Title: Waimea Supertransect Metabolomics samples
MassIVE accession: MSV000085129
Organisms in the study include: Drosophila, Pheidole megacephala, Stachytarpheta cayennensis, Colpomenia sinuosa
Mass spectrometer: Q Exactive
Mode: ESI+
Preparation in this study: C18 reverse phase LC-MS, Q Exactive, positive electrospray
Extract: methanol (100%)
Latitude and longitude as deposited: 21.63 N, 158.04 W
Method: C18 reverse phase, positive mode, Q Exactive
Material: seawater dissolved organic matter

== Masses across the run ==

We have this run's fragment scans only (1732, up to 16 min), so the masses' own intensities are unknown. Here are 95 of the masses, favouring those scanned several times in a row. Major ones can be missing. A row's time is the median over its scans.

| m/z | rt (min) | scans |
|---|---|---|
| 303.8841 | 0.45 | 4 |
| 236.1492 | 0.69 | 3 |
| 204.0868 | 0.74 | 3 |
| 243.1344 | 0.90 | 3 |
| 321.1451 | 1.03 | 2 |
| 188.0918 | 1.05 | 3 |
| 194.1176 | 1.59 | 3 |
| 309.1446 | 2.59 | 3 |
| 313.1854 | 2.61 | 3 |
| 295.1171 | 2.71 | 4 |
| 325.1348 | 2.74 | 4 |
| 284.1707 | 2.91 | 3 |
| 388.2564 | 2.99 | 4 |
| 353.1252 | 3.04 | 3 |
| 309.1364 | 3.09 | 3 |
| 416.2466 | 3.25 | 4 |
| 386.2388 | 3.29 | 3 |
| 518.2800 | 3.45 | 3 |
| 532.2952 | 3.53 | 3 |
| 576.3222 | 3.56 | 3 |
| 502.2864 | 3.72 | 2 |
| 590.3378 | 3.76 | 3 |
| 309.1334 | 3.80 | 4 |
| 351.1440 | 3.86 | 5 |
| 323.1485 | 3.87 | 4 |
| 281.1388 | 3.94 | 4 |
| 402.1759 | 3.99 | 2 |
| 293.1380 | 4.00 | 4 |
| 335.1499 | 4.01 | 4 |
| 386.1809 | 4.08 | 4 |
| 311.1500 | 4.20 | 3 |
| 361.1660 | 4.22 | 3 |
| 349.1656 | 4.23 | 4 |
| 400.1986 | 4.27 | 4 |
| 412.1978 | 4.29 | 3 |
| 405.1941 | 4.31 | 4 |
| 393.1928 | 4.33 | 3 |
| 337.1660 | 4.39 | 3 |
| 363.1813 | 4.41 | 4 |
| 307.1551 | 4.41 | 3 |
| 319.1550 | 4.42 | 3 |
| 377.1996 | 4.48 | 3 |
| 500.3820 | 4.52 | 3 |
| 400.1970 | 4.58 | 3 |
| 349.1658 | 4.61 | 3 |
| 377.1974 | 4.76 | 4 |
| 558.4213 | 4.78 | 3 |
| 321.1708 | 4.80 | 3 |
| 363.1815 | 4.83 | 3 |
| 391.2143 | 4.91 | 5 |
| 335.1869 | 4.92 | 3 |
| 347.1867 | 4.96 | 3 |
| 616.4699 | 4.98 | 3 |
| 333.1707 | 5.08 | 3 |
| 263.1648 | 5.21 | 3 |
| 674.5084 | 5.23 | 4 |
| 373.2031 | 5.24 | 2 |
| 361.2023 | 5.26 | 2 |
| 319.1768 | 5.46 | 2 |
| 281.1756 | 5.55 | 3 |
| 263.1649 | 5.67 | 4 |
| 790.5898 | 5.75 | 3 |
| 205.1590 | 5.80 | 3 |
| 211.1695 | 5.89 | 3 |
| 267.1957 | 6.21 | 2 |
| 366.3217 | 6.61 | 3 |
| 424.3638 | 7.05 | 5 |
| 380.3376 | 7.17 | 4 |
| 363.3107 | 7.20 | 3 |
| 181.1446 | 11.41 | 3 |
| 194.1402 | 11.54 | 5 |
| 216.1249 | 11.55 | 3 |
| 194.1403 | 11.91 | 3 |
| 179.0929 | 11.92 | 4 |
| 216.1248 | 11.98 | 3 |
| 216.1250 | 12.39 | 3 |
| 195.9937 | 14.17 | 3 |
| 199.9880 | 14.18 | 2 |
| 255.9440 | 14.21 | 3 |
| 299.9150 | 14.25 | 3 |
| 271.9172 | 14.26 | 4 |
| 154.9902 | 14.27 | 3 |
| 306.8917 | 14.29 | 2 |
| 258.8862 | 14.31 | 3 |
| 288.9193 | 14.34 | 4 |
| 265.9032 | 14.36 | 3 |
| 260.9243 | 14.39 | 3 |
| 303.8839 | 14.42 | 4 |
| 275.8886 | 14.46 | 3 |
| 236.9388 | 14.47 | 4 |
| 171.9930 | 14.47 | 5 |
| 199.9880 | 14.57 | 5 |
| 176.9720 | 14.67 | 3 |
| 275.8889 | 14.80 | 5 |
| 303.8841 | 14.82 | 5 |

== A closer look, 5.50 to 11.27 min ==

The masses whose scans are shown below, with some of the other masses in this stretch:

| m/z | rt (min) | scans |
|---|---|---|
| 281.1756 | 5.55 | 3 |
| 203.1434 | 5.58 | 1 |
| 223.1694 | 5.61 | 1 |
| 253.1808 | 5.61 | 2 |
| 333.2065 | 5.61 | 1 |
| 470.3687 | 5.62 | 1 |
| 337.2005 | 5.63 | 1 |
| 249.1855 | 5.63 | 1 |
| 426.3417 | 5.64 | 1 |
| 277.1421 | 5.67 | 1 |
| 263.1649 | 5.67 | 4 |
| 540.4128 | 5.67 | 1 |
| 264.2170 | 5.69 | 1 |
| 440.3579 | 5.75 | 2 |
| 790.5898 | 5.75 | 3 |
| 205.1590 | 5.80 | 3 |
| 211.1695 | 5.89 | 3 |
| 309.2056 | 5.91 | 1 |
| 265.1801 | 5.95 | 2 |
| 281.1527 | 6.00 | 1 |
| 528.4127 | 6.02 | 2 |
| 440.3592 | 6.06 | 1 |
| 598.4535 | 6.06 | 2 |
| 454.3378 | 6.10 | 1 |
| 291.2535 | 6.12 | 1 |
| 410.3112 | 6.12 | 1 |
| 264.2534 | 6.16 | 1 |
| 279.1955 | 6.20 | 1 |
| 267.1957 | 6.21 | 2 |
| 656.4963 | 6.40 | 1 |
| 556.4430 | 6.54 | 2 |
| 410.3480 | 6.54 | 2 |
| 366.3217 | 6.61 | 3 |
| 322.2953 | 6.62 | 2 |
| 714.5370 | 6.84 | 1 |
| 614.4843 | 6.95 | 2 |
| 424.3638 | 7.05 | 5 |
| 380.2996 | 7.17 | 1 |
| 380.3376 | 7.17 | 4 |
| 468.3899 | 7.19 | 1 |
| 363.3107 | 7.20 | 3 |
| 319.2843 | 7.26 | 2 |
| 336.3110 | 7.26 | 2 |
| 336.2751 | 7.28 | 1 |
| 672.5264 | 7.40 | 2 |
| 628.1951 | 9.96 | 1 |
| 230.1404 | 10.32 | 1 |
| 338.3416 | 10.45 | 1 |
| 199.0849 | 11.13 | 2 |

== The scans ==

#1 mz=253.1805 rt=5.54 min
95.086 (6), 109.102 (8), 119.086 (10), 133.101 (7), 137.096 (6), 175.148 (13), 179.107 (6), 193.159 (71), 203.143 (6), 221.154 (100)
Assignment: The ion is C15H25O3+.
Annotated peaks:
m/z 221.154 C14H21O2+ (CH4O lost)
m/z 193.159 C13H21O+ (C2H4O2 lost)
m/z 179.107 C11H15O2+ (C4H10O lost)
m/z 175.148 C13H19+ (C2H6O3 lost)
m/z 137.096 C9H13O+ (C6H12O2 lost)
m/z 133.101 C10H13+ (C5H12O3 lost)
m/z 119.086 C9H11+ (C6H14O3 lost)
m/z 109.102 C8H13+ (C7H12O3 lost)
m/z 95.086 C7H11+ (C8H14O3 lost)

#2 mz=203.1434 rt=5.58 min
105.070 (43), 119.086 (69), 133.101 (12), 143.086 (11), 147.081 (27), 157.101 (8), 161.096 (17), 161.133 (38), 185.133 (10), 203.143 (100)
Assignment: The ion is C14H19O+.
Annotated peaks:
m/z 203.143 C14H19O+ (precursor)
m/z 185.133 C14H17+ (H2O lost)
m/z 161.133 C12H17+ (C2H2O lost)
m/z 161.096 C11H13O+ (C3H6 lost)
m/z 157.101 C12H13+ (C2H6O lost)
m/z 147.081 C10H11O+ (C4H8 lost)
m/z 143.086 C11H11+ (C3H8O lost)
m/z 133.101 C10H13+ (C4H6O lost)
m/z 119.086 C9H11+ (C5H8O lost)
m/z 105.070 C8H9+ (C6H10O lost)

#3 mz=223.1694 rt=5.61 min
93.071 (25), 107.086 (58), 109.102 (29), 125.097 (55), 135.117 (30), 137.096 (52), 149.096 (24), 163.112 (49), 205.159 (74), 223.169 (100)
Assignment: The ion is C14H23O2+.
Annotated peaks:
m/z 223.169 C14H23O2+ (precursor)
m/z 205.159 C14H21O+ (H2O lost)
m/z 163.112 C11H15O+ (C3H8O lost)
m/z 149.096 C10H13O+ (C4H10O lost)
m/z 137.096 C9H13O+ (C5H10O lost)
m/z 135.117 C10H15+ (C4H8O2 lost)
m/z 125.097 C8H13O+ (C6H10O lost)
m/z 109.102 C8H13+ (C6H10O2 lost)
m/z 107.086 C8H11+ (C6H12O2 lost)
m/z 93.071 C7H9+ (C7H14O2 lost)

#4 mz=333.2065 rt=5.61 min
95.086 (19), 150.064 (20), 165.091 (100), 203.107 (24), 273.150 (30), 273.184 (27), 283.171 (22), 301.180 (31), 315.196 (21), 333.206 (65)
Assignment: The ion is C20H29O4+.
Annotated peaks:
m/z 333.206 C20H29O4+ (precursor)
m/z 315.196 C20H27O3+ (H2O lost)
m/z 301.180 C19H25O3+ (CH4O lost)
m/z 283.171 C19H23O2+
m/z 273.150 C17H21O3+ (C3H8O lost)
m/z 203.107 C13H15O2+ (C7H14O2 lost)
m/z 165.091 C10H13O2+ (C10H16O2 lost)
m/z 95.086 C7H11+

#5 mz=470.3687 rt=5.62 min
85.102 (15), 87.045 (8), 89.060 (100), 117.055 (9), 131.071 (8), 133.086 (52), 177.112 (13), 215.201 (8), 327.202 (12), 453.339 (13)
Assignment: Likely formula C23H48O8 ([M+NH4]+, ion C23H52NO8+). Class: Organooxygen compounds.
Structure candidates for C23H48O8 [M+NH4]+, most likely first:
61% CCCCCCCCCOCCOCCOCCOCCOCCOCCOCCO
39% none of these
Annotated peaks:
m/z 327.202 C14H31O8+ (C9H21N lost)
m/z 215.201 C13H27O2+
m/z 177.112 C8H17O4+
m/z 133.086 C6H13O3+
m/z 131.071 C6H11O3+
m/z 117.055 C5H9O3+
m/z 89.060 C4H9O2+
m/z 87.045 C4H7O2+
m/z 85.102 C6H13+

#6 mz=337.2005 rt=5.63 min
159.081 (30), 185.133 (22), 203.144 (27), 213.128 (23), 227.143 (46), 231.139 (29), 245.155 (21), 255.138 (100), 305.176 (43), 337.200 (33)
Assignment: The ion is C19H29O5+.
Annotated peaks:
m/z 337.200 C19H29O5+ (precursor)
m/z 305.176 C18H25O4+ (CH4O lost)
m/z 255.138 C17H19O2+
m/z 245.155 C16H21O2+ (C3H8O3 lost)
m/z 231.139 C15H19O2+ (C4H10O3 lost)
m/z 227.143 C16H19O+
m/z 203.144 C14H19O+ (C5H10O4 lost)
m/z 185.133 C14H17+ (C5H12O5 lost)
m/z 159.081 C11H11O+ (C8H18O4 lost)

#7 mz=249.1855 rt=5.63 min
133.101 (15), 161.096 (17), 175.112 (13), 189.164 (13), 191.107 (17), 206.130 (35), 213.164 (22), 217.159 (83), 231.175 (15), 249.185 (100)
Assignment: The ion is C16H25O2+.
Annotated peaks:
m/z 249.185 C16H25O2+ (precursor)
m/z 231.175 C16H23O+ (H2O lost)
m/z 217.159 C15H21O+ (CH4O lost)
m/z 213.164 C16H21+ (2 H2O lost)
m/z 206.130 C13H18O2+•
m/z 191.107 C12H15O2+ (C4H10 lost)
m/z 189.164 C14H21+ (C2H4O2 lost)
m/z 175.112 C12H15O+ (C4H10O lost)
m/z 161.096 C11H13O+ (C5H12O lost)
m/z 133.101 C10H13+ (C6H12O2 lost)

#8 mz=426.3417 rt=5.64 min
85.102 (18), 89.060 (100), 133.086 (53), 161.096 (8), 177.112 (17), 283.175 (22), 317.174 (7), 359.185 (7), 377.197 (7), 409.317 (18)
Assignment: Likely formula C21H44O7 ([M+NH4]+, ion C21H48NO7+). Class: Organooxygen compounds.
Structure candidates for C21H44O7 [M+NH4]+, most likely first:
27% CCCCCCCCCOCCOCCOCCOCCOCCOCCO
73% none of these
Annotated peaks:
m/z 409.317 C21H45O7+ (NH3 lost)
m/z 283.175 C12H27O7+ (C9H21N lost)
m/z 177.112 C8H17O4+
m/z 161.096 C11H13O+
m/z 133.086 C6H13O3+
m/z 89.060 C4H9O2+
m/z 85.102 C6H13+

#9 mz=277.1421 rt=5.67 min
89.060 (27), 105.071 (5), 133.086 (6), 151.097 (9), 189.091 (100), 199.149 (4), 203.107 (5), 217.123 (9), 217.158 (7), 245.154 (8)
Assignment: The ion is C16H21O4+.
Annotated peaks:
m/z 217.123 C14H17O2+ (C2H4O2 lost)
m/z 203.107 C13H15O2+ (C3H6O2 lost)
m/z 199.149 C15H19+ (CH2O4 lost)
m/z 189.091 C12H13O2+ (C4H8O2 lost)
m/z 151.097 C6H15O4+ (C10H6 lost)
m/z 105.071 C8H9+ (C8H12O4 lost)

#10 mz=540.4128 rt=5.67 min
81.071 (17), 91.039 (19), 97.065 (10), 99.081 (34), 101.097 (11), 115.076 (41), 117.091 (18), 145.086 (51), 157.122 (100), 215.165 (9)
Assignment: Likely formula C27H54O9 ([M+NH4]+, ion C27H58NO9+). Class: Organooxygen compounds.
Structure candidates for C27H54O9 [M+NH4]+, most likely first:
20% C=CCOCC(C)OCC(C)OCC(C)OCC(C)OCC(C)OCC(C)OCC(C)OCC(C)O (in silico)
80% none of these
Annotated peaks:
m/z 215.165 C12H23O3+
m/z 157.122 C9H17O2+
m/z 145.086 C7H13O3+
m/z 117.091 C6H13O2+
m/z 115.076 C6H11O2+
m/z 101.097 C6H13O+
m/z 99.081 C6H11O+
m/z 97.065 C6H9O+
m/z 91.039 C3H7O3+
m/z 81.071 C6H9+

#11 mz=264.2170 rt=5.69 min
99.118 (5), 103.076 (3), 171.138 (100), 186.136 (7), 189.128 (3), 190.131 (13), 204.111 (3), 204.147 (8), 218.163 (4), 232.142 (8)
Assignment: Tentative composition C13H30NO4+.
Annotated peaks:
m/z 171.138 C10H19O2+
m/z 99.118 C7H15+ (C6H15NO4 lost)

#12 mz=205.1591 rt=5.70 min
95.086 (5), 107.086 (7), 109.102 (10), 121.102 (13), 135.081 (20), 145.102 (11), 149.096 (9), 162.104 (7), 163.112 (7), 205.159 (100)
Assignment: Level 3: related to the [M+H]+ ion of Nootkatone, C=C(C)C1CCC2=CC(=O)CC(C)C2(C)C1, with -CH2 (-14.0157 Da). Likely C14H20O, observed as [M+H]+. Reads as one CH2 fewer (demethylated form or lower homolog). The formula is firmer than the structure.
Annotated peaks:
m/z 205.159 C14H21O+ (precursor)
m/z 163.112 C11H15O+ (C3H6 lost)
m/z 162.104 C11H14O+•
m/z 149.096 C10H13O+ (C4H8 lost)
m/z 145.102 C11H13+ (C3H8O lost)
m/z 135.081 C9H11O+ (C5H10 lost)
m/z 121.102 C9H13+ (C5H8O lost)
m/z 109.102 C8H13+ (C6H8O lost)
m/z 107.086 C8H11+ (C6H10O lost)
m/z 95.086 C7H11+ (C7H10O lost)

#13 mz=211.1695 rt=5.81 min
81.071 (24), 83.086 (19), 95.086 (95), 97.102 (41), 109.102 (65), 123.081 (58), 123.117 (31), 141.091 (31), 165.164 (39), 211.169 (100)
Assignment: Likely formula C13H22O2 ([M+H]+, ion C13H23O2+).
Annotated peaks:
m/z 211.169 C13H23O2+ (precursor)
m/z 165.164 C12H21+ (CH2O2 lost)
m/z 141.091 C8H13O2+ (C5H10 lost)
m/z 123.117 C9H15+ (C4H8O2 lost)
m/z 123.081 C8H11O+ (C5H12O lost)
m/z 109.102 C8H13+ (C5H10O2 lost)
m/z 97.102 C7H13+ (C6H10O2 lost)
m/z 95.086 C7H11+ (C6H12O2 lost)
m/z 83.086 C6H11+ (C7H12O2 lost)
m/z 81.071 C6H9+ (C7H14O2 lost)

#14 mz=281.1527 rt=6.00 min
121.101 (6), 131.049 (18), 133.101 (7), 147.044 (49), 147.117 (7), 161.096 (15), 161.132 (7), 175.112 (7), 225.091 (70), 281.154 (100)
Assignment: [M+H]+ of C19H20O2; a weak lead is 1-(4-tert-butylphenyl)-3-(4-hydroxyphenyl)prop-2-en-1-one, CC(C)(C)c1ccc(C(=O)C=Cc2ccc(O)cc2)cc1 or something close to it.
Structure candidates for C19H20O2 [M+H]+, most likely first:
11% 1-(4-tert-butylphenyl)-3-(4-hydroxyphenyl)prop-2-en-1-one, CC(C)(C)c1ccc(C(=O)C=Cc2ccc(O)cc2)cc1
89% none of these
Annotated peaks:
m/z 281.154 C19H21O2+ (precursor)
m/z 225.091 C15H13O2+ (C4H8 lost)
m/z 175.112 C12H15O+ (C7H6O lost)
m/z 161.132 C12H17+ (C7H4O2 lost)
m/z 161.096 C11H13O+ (C8H8O lost)
m/z 147.117 C11H15+ (C8H6O2 lost)
m/z 147.044 C9H7O2+ (C10H14 lost)
m/z 133.101 C10H13+ (C9H8O2 lost)
m/z 131.049 C9H7O+ (C10H14O lost)
m/z 121.101 C9H13+ (C10H8O2 lost)

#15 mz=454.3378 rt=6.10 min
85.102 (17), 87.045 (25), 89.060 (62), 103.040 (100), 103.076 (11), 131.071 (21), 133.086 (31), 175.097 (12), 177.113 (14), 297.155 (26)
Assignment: [M+NH4]+ of C22H44O8; a weak lead is CCCCCCCCCCOCCOCCOCCOCCOCCOCC(=O)O or something close to it. Class: Carboxylic acids and derivatives.
Annotated peaks:
m/z 297.155 C12H25O8+ (C10H23N lost)
m/z 177.113 C8H17O4+
m/z 175.097 C8H15O4+
m/z 133.086 C6H13O3+
m/z 131.071 C6H11O3+
m/z 103.076 C5H11O2+
m/z 103.040 C4H7O3+
m/z 89.060 C4H9O2+
m/z 87.045 C4H7O2+
m/z 85.102 C6H13+

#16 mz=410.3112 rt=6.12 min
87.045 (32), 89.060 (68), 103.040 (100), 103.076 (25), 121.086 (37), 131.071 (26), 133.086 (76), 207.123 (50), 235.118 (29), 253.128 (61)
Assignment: [M+NH4]+ of C20H40O7; a weak lead is 2-[2-[2-[2-(2-decoxyethoxy)ethoxy]ethoxy]ethoxy]acetic acid, CCCCCCCCCCOCCOCCOCCOCCOCC(=O)O or something close to it. Class: Carboxylic acids and derivatives.
Annotated peaks:
m/z 253.128 C10H21O7+ (C10H23N lost)
m/z 207.123 C9H19O5+
m/z 133.086 C6H13O3+
m/z 131.071 C6H11O3+
m/z 121.086 C5H13O3+
m/z 103.076 C5H11O2+
m/z 103.040 C4H7O3+
m/z 89.060 C4H9O2+
m/z 87.045 C4H7O2+

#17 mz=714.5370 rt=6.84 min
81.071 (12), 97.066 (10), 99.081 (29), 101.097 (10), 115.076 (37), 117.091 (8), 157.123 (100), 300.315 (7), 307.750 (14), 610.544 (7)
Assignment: Tentative composition C36H76NO12+.
Structure candidates for C36H72O12 [M+NH4]+, most likely first:
17% C=CCOCC(C)OCC(C)OCC(C)OCC(C)OCC(C)OCC(C)OCC(C)OCC(C)OCC(C)OCC(C)OCC(C)O (in silico)
83% none of these
Annotated peaks:
m/z 157.123 C9H17O2+
m/z 117.091 C6H13O2+
m/z 115.076 C6H11O2+
m/z 101.097 C6H13O+
m/z 99.081 C6H11O+
m/z 97.066 C6H9O+
m/z 81.071 C6H9+

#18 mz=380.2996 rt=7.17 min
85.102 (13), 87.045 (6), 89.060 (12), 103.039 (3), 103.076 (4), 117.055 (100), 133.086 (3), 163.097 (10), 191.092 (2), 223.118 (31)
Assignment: [M+NH4]+ of C19H38O6; a weak lead is methyl 2-[2-[2-(2-decoxyethoxy)ethoxy]ethoxy]acetate, CCCCCCCCCCOCCOCCOCCOCC(=O)OC or something close to it.
Annotated peaks:
m/z 223.118 C9H19O6+ (C10H23N lost)
m/z 163.097 C7H15O4+
m/z 117.055 C5H9O3+
m/z 89.060 C4H9O2+
m/z 87.045 C4H7O2+
m/z 85.102 C6H13+

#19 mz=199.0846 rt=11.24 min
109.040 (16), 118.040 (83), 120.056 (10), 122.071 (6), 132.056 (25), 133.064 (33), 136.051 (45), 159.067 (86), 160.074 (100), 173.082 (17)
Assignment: Low-mass fragments fit 132.056 C7H6N3+, 122.071 C6H8N3+, 120.056 C6H6N3+, 109.040 C5H5N2O+.

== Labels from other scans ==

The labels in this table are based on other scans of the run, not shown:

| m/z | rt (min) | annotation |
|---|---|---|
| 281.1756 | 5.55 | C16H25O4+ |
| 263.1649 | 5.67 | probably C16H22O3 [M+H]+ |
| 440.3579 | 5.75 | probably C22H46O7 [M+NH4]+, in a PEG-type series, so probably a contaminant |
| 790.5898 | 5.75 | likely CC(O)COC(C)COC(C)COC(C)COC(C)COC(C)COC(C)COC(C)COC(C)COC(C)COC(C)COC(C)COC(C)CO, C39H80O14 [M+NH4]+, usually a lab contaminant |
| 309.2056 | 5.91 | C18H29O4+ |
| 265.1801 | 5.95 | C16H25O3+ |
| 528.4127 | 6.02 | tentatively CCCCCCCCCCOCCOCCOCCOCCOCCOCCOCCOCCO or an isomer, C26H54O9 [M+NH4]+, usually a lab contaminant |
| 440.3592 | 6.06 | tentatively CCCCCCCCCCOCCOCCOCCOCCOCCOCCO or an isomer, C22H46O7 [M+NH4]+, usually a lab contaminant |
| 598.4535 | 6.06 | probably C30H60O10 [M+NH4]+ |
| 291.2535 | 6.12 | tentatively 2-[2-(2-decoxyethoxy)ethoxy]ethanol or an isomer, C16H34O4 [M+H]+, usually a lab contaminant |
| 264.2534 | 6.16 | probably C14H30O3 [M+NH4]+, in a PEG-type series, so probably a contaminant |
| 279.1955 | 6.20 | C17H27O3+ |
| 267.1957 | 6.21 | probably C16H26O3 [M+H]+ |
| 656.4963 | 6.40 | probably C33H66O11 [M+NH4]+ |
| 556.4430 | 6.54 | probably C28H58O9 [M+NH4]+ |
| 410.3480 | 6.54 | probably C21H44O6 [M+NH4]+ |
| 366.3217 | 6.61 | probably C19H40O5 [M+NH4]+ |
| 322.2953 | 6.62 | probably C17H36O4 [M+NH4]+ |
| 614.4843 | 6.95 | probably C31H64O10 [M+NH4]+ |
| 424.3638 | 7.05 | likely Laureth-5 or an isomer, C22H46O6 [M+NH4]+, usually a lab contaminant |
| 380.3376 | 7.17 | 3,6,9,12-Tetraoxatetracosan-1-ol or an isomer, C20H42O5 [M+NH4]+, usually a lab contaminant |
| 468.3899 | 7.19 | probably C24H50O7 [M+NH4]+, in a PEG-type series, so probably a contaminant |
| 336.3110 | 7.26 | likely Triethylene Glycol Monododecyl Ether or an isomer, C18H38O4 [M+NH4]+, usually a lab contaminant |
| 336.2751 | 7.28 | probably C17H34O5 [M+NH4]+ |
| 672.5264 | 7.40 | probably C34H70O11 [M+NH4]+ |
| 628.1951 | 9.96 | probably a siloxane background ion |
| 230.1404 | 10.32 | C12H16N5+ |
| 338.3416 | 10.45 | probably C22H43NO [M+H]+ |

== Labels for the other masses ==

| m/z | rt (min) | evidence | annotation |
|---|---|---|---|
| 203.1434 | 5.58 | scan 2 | C14H19O+ |
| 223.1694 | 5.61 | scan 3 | C14H23O2+ |
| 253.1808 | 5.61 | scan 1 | C15H25O3+ |
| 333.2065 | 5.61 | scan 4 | C20H29O4+ |
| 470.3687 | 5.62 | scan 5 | probably C23H48O8 [M+NH4]+ |
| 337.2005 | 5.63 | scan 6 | C19H29O5+ |
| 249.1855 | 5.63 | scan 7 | C16H25O2+ |
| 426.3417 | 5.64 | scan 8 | probably C21H44O7 [M+NH4]+ |
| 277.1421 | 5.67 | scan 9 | C16H21O4+ |
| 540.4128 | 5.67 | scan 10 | probably C27H54O9 [M+NH4]+ |
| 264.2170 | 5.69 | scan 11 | tentatively C13H30NO4+ |
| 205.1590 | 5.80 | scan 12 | probably C14H20O [M+H]+ |
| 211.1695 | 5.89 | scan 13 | probably C13H22O2 [M+H]+ |
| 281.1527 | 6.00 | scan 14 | tentatively 1-(4-tert-butylphenyl)-3-(4-hydroxyphenyl)prop-2-en-1-one or an isomer, C19H20O2 [M+H]+ |
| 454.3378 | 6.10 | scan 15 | tentatively CCCCCCCCCCOCCOCCOCCOCCOCCOCC(=O)O or an isomer, C22H44O8 [M+NH4]+, usually a lab contaminant |
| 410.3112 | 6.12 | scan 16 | tentatively 2-[2-[2-[2-(2-decoxyethoxy)ethoxy]ethoxy]ethoxy]acetic acid or an isomer, C20H40O7 [M+NH4]+, usually a lab contaminant |
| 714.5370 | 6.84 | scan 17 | tentatively C36H76NO12+ |
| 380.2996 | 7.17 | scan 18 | tentatively methyl 2-[2-[2-(2-decoxyethoxy)ethoxy]ethoxy]acetate or an isomer, C19H38O6 [M+NH4]+, usually a lab contaminant |
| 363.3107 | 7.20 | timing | probably [M+H]+ of the molecule that gives 380.3376 (3,6,9,12-Tetraoxatetracosan-1-ol or an isomer), usually a lab contaminant |
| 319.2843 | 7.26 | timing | probably [M+H]+ of the molecule that gives 336.3110 (likely Triethylene Glycol Monododecyl Ether or an isomer), usually a lab contaminant |
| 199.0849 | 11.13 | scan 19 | unknown |

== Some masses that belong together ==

- At 7.17 min, 2 masses probably come from one molecule, 3,6,9,12-Tetraoxatetracosan-1-ol or an isomer (C20H42O5), usually a lab contaminant: 380.3376 [M+NH4]+ and 363.3107 [M+H]+.
- At 7.26 min, 2 masses probably come from one molecule, likely Triethylene Glycol Monododecyl Ether or an isomer (C18H38O4), usually a lab contaminant: 336.3110 [M+NH4]+ and 319.2843 [M+H]+.